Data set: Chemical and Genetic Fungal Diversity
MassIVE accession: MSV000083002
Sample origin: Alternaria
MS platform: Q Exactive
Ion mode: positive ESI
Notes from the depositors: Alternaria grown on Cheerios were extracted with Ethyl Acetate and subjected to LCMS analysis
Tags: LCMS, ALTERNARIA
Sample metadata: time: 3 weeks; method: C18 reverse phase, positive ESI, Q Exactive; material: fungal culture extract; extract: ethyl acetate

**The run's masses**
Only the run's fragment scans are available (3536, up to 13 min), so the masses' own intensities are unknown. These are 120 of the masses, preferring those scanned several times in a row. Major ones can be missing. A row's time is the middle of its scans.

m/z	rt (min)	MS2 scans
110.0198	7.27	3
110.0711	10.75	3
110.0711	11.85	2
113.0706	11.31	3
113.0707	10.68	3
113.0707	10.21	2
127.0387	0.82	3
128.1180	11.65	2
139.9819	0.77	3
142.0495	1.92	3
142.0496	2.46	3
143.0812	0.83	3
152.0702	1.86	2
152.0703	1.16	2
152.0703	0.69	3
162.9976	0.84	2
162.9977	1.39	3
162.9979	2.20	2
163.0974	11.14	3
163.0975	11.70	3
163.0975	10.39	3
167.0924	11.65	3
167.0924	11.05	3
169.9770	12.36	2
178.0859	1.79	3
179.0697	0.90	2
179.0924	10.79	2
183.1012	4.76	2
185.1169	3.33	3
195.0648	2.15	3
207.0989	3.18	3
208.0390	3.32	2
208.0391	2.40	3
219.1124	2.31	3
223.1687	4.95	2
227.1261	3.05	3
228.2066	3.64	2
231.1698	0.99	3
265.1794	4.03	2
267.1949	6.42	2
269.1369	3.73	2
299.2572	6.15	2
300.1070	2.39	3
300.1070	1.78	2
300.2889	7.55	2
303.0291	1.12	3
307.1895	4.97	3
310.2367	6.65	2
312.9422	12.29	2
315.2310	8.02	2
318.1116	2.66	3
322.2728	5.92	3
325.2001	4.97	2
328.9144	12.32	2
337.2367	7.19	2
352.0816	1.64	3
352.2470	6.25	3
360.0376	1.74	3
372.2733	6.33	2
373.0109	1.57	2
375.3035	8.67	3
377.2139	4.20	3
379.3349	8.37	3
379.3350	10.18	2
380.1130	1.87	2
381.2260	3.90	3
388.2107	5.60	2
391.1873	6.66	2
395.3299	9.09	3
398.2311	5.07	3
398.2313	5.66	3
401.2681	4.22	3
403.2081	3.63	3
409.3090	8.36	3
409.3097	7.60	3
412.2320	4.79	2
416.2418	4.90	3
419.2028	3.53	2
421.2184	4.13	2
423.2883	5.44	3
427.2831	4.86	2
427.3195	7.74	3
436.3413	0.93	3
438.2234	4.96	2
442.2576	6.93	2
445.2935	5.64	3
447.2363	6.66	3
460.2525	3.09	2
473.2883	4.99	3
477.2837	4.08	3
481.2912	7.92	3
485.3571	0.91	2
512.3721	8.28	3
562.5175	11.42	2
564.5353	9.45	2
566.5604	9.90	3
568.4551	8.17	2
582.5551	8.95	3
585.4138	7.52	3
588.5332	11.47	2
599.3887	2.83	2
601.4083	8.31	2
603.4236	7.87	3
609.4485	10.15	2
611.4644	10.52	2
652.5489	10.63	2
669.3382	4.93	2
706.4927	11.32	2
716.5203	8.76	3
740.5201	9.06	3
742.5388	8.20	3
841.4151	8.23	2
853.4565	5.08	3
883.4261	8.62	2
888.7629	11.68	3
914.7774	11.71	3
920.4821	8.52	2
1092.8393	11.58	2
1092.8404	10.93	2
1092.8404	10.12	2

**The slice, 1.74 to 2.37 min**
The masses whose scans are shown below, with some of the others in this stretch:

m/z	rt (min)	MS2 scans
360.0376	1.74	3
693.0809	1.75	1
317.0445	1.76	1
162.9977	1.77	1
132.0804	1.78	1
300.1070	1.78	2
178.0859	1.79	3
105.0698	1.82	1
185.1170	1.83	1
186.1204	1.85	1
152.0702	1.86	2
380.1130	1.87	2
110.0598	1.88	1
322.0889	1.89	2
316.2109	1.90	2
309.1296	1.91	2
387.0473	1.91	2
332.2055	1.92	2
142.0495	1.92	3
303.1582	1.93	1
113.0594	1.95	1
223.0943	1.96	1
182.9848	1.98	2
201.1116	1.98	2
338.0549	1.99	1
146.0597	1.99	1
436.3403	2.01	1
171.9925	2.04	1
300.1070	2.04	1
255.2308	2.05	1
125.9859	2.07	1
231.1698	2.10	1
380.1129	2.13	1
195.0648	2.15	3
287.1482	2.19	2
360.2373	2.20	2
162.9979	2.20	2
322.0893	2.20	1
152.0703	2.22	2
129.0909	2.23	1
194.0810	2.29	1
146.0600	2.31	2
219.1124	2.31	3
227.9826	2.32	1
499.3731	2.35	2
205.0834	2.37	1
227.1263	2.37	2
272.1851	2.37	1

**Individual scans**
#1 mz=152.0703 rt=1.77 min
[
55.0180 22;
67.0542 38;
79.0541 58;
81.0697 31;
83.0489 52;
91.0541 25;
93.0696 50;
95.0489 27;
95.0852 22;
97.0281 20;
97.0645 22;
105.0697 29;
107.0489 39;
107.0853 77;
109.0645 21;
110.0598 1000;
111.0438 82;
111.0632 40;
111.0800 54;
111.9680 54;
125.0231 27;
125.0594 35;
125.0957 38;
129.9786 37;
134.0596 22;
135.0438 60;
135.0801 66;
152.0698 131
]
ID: [M+H]+ of C8H9NO2; best candidate, uncertain: Acetaminophen, CC(=O)Nc1ccc(O)cc1. (p = 0.51).
Peak formulas, by exact mass: 79.0541 C6H7+ (loss of C2H3NO2); 83.0489 C5H7O+ (loss of C3H3NO); 93.0696 C7H9+ (loss of CHNO2); 110.0598 C6H8NO+ (loss of C2H2O); 111.0438 C6H7O2+ (loss of C2H3N); 135.0438 C8H7O2+ (loss of NH3); 152.0698 C8H10NO2+ (precursor)
Possible structures for C8H9NO2 [M+H]+ (probability): Acetaminophen, CC(=O)Nc1ccc(O)cc1: 51%; 3-Acetamidophenol, CC(=O)Nc1cccc(O)c1: 13%; N-(6-oxocyclohexa-1,4-dien-1-yl)acetamide, CC(=O)NC1=CCC=CC1=O: 3%; other: 33%

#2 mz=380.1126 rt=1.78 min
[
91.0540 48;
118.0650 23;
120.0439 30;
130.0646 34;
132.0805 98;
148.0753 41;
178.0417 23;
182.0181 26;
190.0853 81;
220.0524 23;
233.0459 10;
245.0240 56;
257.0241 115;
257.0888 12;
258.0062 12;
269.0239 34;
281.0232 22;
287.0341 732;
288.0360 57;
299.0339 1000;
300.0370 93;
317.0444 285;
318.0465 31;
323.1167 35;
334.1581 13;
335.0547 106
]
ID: Losses from the precursor: C2H7N to 335.0547. Fragments with one fitting formula: 132.0805 C9H10N+.

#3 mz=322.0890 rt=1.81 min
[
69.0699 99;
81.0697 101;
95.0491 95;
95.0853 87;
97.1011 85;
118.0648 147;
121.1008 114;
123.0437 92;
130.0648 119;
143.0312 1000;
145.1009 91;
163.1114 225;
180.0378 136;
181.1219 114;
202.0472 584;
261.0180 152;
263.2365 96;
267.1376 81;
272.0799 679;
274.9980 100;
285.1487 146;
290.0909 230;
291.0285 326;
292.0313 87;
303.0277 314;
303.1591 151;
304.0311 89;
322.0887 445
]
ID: Likely formula C13H17NO7 ([M+Na]+, ion C13H17NNaO7+). (p = 0.90).
Peak formulas, by exact mass: 69.0699 C5H9+; 81.0697 C6H9+; 95.0491 C6H7O+; 95.0853 C7H11+; 97.1011 C7H13+; 118.0648 C8H8N+; 123.0437 C7H7O2+ (loss of C6H10NNaO5); 130.0648 C9H8N+ (loss of C4H9NaO7); 143.0312 C4H8NaO4+ (loss of C9H9NO3); 145.1009 C11H13+ (loss of C2H4NNaO7); 163.1114 C11H15O+ (loss of C2H2NNaO6); 181.1219 C11H17O2+ (loss of C2NNaO5); 202.0472 C9H9NNaO3+ (loss of C4H8O4); 322.0887 C13H17NNaO7+ (precursor)
Possible structures for C13H17NO7 [M+Na]+ (probability): O=CC(Nc1ccc(C(=O)O)cc1)C(O)C(O)C(O)CO (in silico): 8%; N-(4-carboxyphenyl)hexopyranosylamine, O=C(O)c1ccc(NC2OC(CO)C(O)C(O)C2O)cc1: 3%; other: 89%

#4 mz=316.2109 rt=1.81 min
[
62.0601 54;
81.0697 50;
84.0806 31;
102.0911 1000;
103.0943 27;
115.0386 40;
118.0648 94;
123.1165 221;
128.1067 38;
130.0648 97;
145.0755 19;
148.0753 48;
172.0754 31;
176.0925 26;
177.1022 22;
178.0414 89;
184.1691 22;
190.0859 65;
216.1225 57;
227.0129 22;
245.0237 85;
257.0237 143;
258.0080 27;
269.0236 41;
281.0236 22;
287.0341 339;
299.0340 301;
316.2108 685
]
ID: Tentatively COC(=O)CCC(=O)OCCN1C(C)(C)CC(O)CC1(C)C or a related isomer (C16H29NO5, [M+H]+). (p = 0.51).
Peak formulas, by exact mass: 62.0601 C2H8NO+; 81.0697 C6H9+; 102.0911 C5H12NO+; 118.0648 C8H8N+; 123.1165 C9H15+ (loss of C7H15NO5); 130.0648 C9H8N+; 148.0753 C9H10NO+; 216.1225 C10H18NO4+ (loss of C6H12O); 316.2108 C16H30NO5+ (precursor)
Possible structures for C16H29NO5 [M+H]+ (probability): COC(=O)CCC(=O)OCCN1C(C)(C)CC(O)CC1(C)C: 12%; C=C(CC(=O)OC)OOCCN1C(C)(C)CC(O)CC1(C)C: 3%; other: 85%

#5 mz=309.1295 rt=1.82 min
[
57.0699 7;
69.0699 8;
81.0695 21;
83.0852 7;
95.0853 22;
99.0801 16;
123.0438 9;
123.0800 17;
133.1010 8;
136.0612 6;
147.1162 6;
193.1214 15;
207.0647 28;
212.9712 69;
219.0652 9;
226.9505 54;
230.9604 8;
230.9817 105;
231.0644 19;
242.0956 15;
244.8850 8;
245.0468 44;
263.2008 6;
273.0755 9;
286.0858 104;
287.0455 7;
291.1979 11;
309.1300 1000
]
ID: The ion is C14H22NaO6+. A better scan would help confirm this.

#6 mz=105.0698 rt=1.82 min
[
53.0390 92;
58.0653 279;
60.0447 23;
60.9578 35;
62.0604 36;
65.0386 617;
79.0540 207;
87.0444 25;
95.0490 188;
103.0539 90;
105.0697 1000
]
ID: The ion is C8H9+. (p = 0.97).
Peak formulas, by exact mass: 53.0390 C4H5+ (loss of C4H4); 65.0386 C5H5+ (loss of C3H4); 79.0540 C6H7+ (loss of C2H2); 105.0697 C8H9+ (precursor)
Possible structures for C8H10O [M+H-H2O]+ (probability): 2-Phenylethanol, OCCc1ccccc1: 31%; 1-Phenylethanol, CC(O)c1ccccc1: 7%; 4-Ethylphenol, CCc1ccc(O)cc1: 6%; other: 56%

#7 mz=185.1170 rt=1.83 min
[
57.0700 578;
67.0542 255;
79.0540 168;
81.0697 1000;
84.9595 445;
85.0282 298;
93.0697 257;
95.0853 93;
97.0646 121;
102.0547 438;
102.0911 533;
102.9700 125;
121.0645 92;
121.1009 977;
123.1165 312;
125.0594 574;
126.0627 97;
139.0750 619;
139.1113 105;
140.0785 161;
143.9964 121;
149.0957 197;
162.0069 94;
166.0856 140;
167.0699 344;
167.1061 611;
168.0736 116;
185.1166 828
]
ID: Likely formula C10H16O3 ([M+H]+, ion C10H17O3+). (p = 0.92).
Peak formulas, by exact mass: 57.0700 C4H9+ (loss of C6H8O3); 67.0542 C5H7+ (loss of C5H10O3); 79.0540 C6H7+ (loss of C4H10O3); 81.0697 C6H9+ (loss of C4H8O3); 85.0282 C4H5O2+ (loss of C6H12O); 93.0697 C7H9+ (loss of C3H8O3); 95.0853 C7H11+ (loss of C3H6O3); 97.0646 C6H9O+ (loss of C4H8O2); 121.0645 C8H9O+; 123.1165 C9H15+ (loss of CH2O3); 125.0594 C7H9O2+ (loss of C3H8O); 139.0750 C8H11O2+ (loss of C2H6O); 139.1113 C9H15O+ (loss of CH2O2); 149.0957 C10H13O+ (loss of 2 H2O); 167.1061 C10H15O2+ (loss of H2O); 185.1166 C10H17O3+ (precursor)

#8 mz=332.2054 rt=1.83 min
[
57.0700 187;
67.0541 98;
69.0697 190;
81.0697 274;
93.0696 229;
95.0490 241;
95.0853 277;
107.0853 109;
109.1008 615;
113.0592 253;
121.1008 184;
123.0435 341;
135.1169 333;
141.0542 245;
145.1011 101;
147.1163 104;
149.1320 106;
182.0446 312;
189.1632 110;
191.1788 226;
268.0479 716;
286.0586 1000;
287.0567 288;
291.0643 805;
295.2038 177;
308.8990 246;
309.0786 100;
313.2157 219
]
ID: Ion formula probably C16H30NO6+. A better scan would help confirm this. (p = 0.74).
Peak formulas, by exact mass: 57.0700 C4H9+; 67.0541 C5H7+; 69.0697 C5H9+; 81.0697 C6H9+; 93.0696 C7H9+; 95.0490 C6H7O+; 95.0853 C7H11+; 107.0853 C8H11+; 109.1008 C8H13+; 113.0592 C6H9O2+; 123.0435 C7H7O2+; 135.1169 C10H15+ (loss of C6H15NO6); 141.0542 C7H9O3+ (loss of C9H21NO3); 145.1011 C11H13+; 147.1163 C11H15+; 149.1320 C11H17+ (loss of C5H13NO6); 182.0446 C8H8NO4+; 189.1632 C14H21+; 191.1788 C14H23+ (loss of C2H7NO6)

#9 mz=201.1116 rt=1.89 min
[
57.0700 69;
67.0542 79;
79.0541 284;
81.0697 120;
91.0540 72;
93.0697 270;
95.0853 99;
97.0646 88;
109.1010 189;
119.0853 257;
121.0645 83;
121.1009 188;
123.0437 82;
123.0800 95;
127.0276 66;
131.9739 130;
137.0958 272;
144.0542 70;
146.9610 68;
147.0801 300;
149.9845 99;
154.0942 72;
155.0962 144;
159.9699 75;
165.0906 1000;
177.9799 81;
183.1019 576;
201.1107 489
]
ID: The ion is C10H17O4+. (p = 1.00).
Peak formulas, by exact mass: 57.0700 C4H9+ (loss of C6H8O4); 67.0542 C5H7+ (loss of C5H10O4); 79.0541 C6H7+ (loss of C4H10O4); 81.0697 C6H9+ (loss of C4H8O4); 91.0540 C7H7+; 93.0697 C7H9+ (loss of C3H8O4); 95.0853 C7H11+ (loss of C3H6O4); 97.0646 C6H9O+ (loss of C4H8O3); 109.1010 C8H13+ (loss of C2H4O4); 119.0853 C9H11+; 121.0645 C8H9O+; 123.0437 C7H7O2+; 123.0800 C8H11O+ (loss of C2H6O3); 137.0958 C9H13O+ (loss of CH2O2 + H2O); 147.0801 C10H11O+ (loss of 3 H2O); 165.0906 C10H13O2+ (loss of 2 H2O); 183.1019 C10H15O3+ (loss of H2O); 201.1107 C10H17O4+ (precursor)

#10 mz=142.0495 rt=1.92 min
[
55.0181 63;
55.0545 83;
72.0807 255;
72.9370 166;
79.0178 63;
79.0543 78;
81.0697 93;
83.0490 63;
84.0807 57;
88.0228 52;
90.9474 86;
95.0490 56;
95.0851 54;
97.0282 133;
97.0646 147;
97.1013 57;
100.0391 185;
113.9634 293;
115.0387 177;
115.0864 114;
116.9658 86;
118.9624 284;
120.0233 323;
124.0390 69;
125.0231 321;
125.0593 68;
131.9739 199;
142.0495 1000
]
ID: The ion is C6H8NO3+. A better scan would help confirm this.

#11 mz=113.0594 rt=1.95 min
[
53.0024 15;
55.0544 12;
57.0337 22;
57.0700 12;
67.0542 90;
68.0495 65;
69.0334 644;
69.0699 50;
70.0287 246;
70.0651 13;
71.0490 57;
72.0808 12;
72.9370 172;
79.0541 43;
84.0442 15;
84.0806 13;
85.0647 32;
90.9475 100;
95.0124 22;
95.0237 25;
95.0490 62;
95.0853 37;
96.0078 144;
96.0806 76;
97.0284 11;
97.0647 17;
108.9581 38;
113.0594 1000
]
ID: The ion is C6H9O2+.

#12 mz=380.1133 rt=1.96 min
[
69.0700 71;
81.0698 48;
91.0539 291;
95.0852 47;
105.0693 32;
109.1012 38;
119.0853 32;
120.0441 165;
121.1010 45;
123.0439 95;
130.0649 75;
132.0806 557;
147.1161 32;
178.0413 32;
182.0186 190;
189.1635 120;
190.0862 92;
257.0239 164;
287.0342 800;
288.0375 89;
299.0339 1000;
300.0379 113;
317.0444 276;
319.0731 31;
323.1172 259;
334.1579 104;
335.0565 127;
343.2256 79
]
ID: Losses from the precursor: C2H7N to 335.0565. Fragments with one fitting formula: 132.0806 C9H10N+, 130.0649 C9H8N+, 123.0439 C7H7O2+, 91.0539 C7H7+, 69.0700 C5H9+. Often a marker: 91.0539 (benzyl or tropylium); isomers are possible.

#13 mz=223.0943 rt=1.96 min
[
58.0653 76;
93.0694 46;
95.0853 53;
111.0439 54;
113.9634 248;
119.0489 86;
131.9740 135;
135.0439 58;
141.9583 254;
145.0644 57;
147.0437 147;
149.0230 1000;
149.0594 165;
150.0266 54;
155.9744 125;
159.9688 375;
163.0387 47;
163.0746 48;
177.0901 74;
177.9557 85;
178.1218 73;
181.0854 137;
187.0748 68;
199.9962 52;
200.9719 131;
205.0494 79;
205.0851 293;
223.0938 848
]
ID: Ion formula probably C10H16NaO4+. A better scan would help confirm this. Much of the strong signal is not assigned to this ion.

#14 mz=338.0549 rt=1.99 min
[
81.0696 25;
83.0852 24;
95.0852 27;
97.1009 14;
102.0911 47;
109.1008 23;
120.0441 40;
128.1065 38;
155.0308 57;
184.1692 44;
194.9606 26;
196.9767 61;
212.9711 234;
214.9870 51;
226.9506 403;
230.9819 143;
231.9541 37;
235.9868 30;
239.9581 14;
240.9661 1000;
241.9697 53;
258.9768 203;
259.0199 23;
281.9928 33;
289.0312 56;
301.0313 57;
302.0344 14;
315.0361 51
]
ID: Likely inorganic or metal-containing ion. (p = 0.80)

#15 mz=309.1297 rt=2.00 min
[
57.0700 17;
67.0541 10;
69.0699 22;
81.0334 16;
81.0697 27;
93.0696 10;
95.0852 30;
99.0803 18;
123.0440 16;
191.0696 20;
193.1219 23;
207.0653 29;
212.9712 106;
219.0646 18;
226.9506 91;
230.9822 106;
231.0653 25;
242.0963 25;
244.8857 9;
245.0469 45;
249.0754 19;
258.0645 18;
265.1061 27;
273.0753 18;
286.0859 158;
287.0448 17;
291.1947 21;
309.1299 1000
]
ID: The ion is C14H22NaO6+. A better scan would help confirm this.

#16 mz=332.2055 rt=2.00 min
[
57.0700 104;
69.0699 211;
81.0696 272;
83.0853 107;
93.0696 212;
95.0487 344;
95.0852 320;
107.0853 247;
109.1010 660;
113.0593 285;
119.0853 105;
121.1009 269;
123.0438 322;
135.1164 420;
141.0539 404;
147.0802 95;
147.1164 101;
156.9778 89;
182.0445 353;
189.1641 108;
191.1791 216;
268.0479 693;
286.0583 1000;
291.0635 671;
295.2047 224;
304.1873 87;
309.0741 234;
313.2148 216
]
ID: Ion formula probably C16H30NO6+. A better scan would help confirm this. (p = 0.78).
Peak formulas, by exact mass: 57.0700 C4H9+; 69.0699 C5H9+; 81.0696 C6H9+; 83.0853 C6H11+; 93.0696 C7H9+; 95.0487 C6H7O+; 95.0852 C7H11+; 107.0853 C8H11+; 109.1010 C8H13+; 113.0593 C6H9O2+; 119.0853 C9H11+; 123.0438 C7H7O2+; 135.1164 C10H15+ (loss of C6H15NO6); 141.0539 C7H9O3+ (loss of C9H21NO3); 147.0802 C10H11O+; 147.1164 C11H15+; 182.0445 C8H8NO4+; 189.1641 C14H21+; 191.1791 C14H23+ (loss of C2H7NO6)

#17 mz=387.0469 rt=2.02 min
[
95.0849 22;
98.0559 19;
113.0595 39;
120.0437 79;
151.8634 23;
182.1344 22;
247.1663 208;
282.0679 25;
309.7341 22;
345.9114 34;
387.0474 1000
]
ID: Fragments with one fitting formula: 120.0437 C7H6NO+, 113.0595 C6H9O2+, 95.0849 C7H11+.

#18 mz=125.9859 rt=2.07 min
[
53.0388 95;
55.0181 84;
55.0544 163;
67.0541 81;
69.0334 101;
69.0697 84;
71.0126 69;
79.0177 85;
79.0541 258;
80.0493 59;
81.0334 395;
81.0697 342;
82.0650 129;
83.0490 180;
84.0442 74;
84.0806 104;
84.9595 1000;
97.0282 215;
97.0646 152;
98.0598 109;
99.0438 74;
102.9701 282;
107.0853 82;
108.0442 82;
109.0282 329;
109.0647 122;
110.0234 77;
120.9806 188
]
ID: Fragments with one fitting formula: 79.0177 C5H3O+.

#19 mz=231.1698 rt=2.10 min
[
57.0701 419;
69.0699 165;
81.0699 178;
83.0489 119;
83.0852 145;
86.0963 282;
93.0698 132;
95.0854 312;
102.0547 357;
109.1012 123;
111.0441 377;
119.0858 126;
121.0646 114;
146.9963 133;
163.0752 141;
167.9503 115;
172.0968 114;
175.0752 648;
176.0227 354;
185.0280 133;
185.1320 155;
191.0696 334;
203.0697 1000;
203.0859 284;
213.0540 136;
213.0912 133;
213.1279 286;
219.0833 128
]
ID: Ion formula probably C11H23N2O3+. A better scan would help confirm this.

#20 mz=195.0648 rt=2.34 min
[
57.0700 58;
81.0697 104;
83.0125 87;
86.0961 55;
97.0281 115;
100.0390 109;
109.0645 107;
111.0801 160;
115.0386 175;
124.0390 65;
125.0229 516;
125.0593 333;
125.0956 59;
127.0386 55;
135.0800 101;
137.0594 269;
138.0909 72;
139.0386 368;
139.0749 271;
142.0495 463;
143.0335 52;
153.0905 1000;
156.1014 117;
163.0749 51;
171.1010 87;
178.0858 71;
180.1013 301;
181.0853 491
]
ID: Likely formula C10H10O4 ([M+H]+, ion C10H11O4+). (p = 0.80).
Peak formulas, by exact mass: 81.0697 C6H9+ (loss of C4H2O4); 83.0125 C4H3O2+ (loss of C6H8O2); 97.0281 C5H5O2+ (loss of C5H6O2); 109.0645 C7H9O+ (loss of C3H2O3); 111.0801 C7H11O+ (loss of C3O3); 115.0386 C5H7O3+ (loss of C5H4O); 125.0229 C6H5O3+ (loss of C4H6O); 125.0593 C7H9O2+ (loss of C3H2O2); 127.0386 C6H7O3+ (loss of C4H4O); 137.0594 C8H9O2+ (loss of C2H2O2); 139.0386 C7H7O3+ (loss of C3H4O); 139.0749 C8H11O2+ (loss of C2O2); 143.0335 C6H7O4+ (loss of C4H4)

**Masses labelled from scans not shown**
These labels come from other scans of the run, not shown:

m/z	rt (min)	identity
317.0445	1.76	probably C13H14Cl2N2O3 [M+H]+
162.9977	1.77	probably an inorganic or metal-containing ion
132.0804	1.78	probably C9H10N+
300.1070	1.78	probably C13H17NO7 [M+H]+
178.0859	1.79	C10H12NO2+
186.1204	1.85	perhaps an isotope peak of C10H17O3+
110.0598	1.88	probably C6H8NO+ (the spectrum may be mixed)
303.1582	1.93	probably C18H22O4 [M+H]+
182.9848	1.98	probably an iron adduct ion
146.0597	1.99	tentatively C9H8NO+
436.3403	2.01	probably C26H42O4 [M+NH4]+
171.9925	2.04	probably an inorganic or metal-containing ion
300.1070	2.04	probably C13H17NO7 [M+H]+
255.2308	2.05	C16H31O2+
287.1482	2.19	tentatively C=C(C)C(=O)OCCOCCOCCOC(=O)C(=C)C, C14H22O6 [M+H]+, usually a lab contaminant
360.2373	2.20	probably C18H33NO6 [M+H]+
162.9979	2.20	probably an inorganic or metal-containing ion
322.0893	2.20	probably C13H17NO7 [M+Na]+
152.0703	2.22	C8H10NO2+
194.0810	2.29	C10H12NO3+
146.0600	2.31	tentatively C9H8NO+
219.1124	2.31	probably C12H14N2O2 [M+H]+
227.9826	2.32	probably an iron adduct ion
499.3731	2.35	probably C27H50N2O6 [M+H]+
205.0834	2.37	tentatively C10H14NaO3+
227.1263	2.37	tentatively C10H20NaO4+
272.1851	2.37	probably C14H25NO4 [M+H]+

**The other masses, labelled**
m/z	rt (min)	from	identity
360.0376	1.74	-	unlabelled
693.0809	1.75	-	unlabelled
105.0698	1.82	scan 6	C8H9+
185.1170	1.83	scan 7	probably C10H16O3 [M+H]+
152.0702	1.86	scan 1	tentatively Acetaminophen, C8H9NO2 [M+H]+
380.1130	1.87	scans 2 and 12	unlabelled
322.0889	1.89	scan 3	probably C13H17NO7 [M+Na]+
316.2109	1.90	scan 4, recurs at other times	tentatively COC(=O)CCC(=O)OCCN1C(C)(C)CC(O)CC1(C)C or an isomer, C16H29NO5 [M+H]+, usually a lab contaminant (perhaps background, or a peak's tail)
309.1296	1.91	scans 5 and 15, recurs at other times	probably C14H22NaO6+ (perhaps background, or a peak's tail)
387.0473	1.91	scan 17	unlabelled
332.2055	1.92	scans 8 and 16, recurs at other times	tentatively C16H30NO6+ (perhaps background, or a peak's tail)
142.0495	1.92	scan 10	probably C6H8NO3+
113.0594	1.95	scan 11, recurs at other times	probably C6H9O2+ (perhaps background, or a peak's tail)
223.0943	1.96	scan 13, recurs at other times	tentatively C10H16NaO4+ (the spectrum may be mixed) (perhaps background, or a peak's tail)
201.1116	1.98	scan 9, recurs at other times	C10H17O4+ (perhaps background, or a peak's tail)
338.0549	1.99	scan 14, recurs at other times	probably an inorganic or metal-containing ion (perhaps background, or a peak's tail)
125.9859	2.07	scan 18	unlabelled
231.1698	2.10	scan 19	tentatively C11H23N2O3+
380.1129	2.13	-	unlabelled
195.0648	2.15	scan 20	probably C10H10O4 [M+H]+
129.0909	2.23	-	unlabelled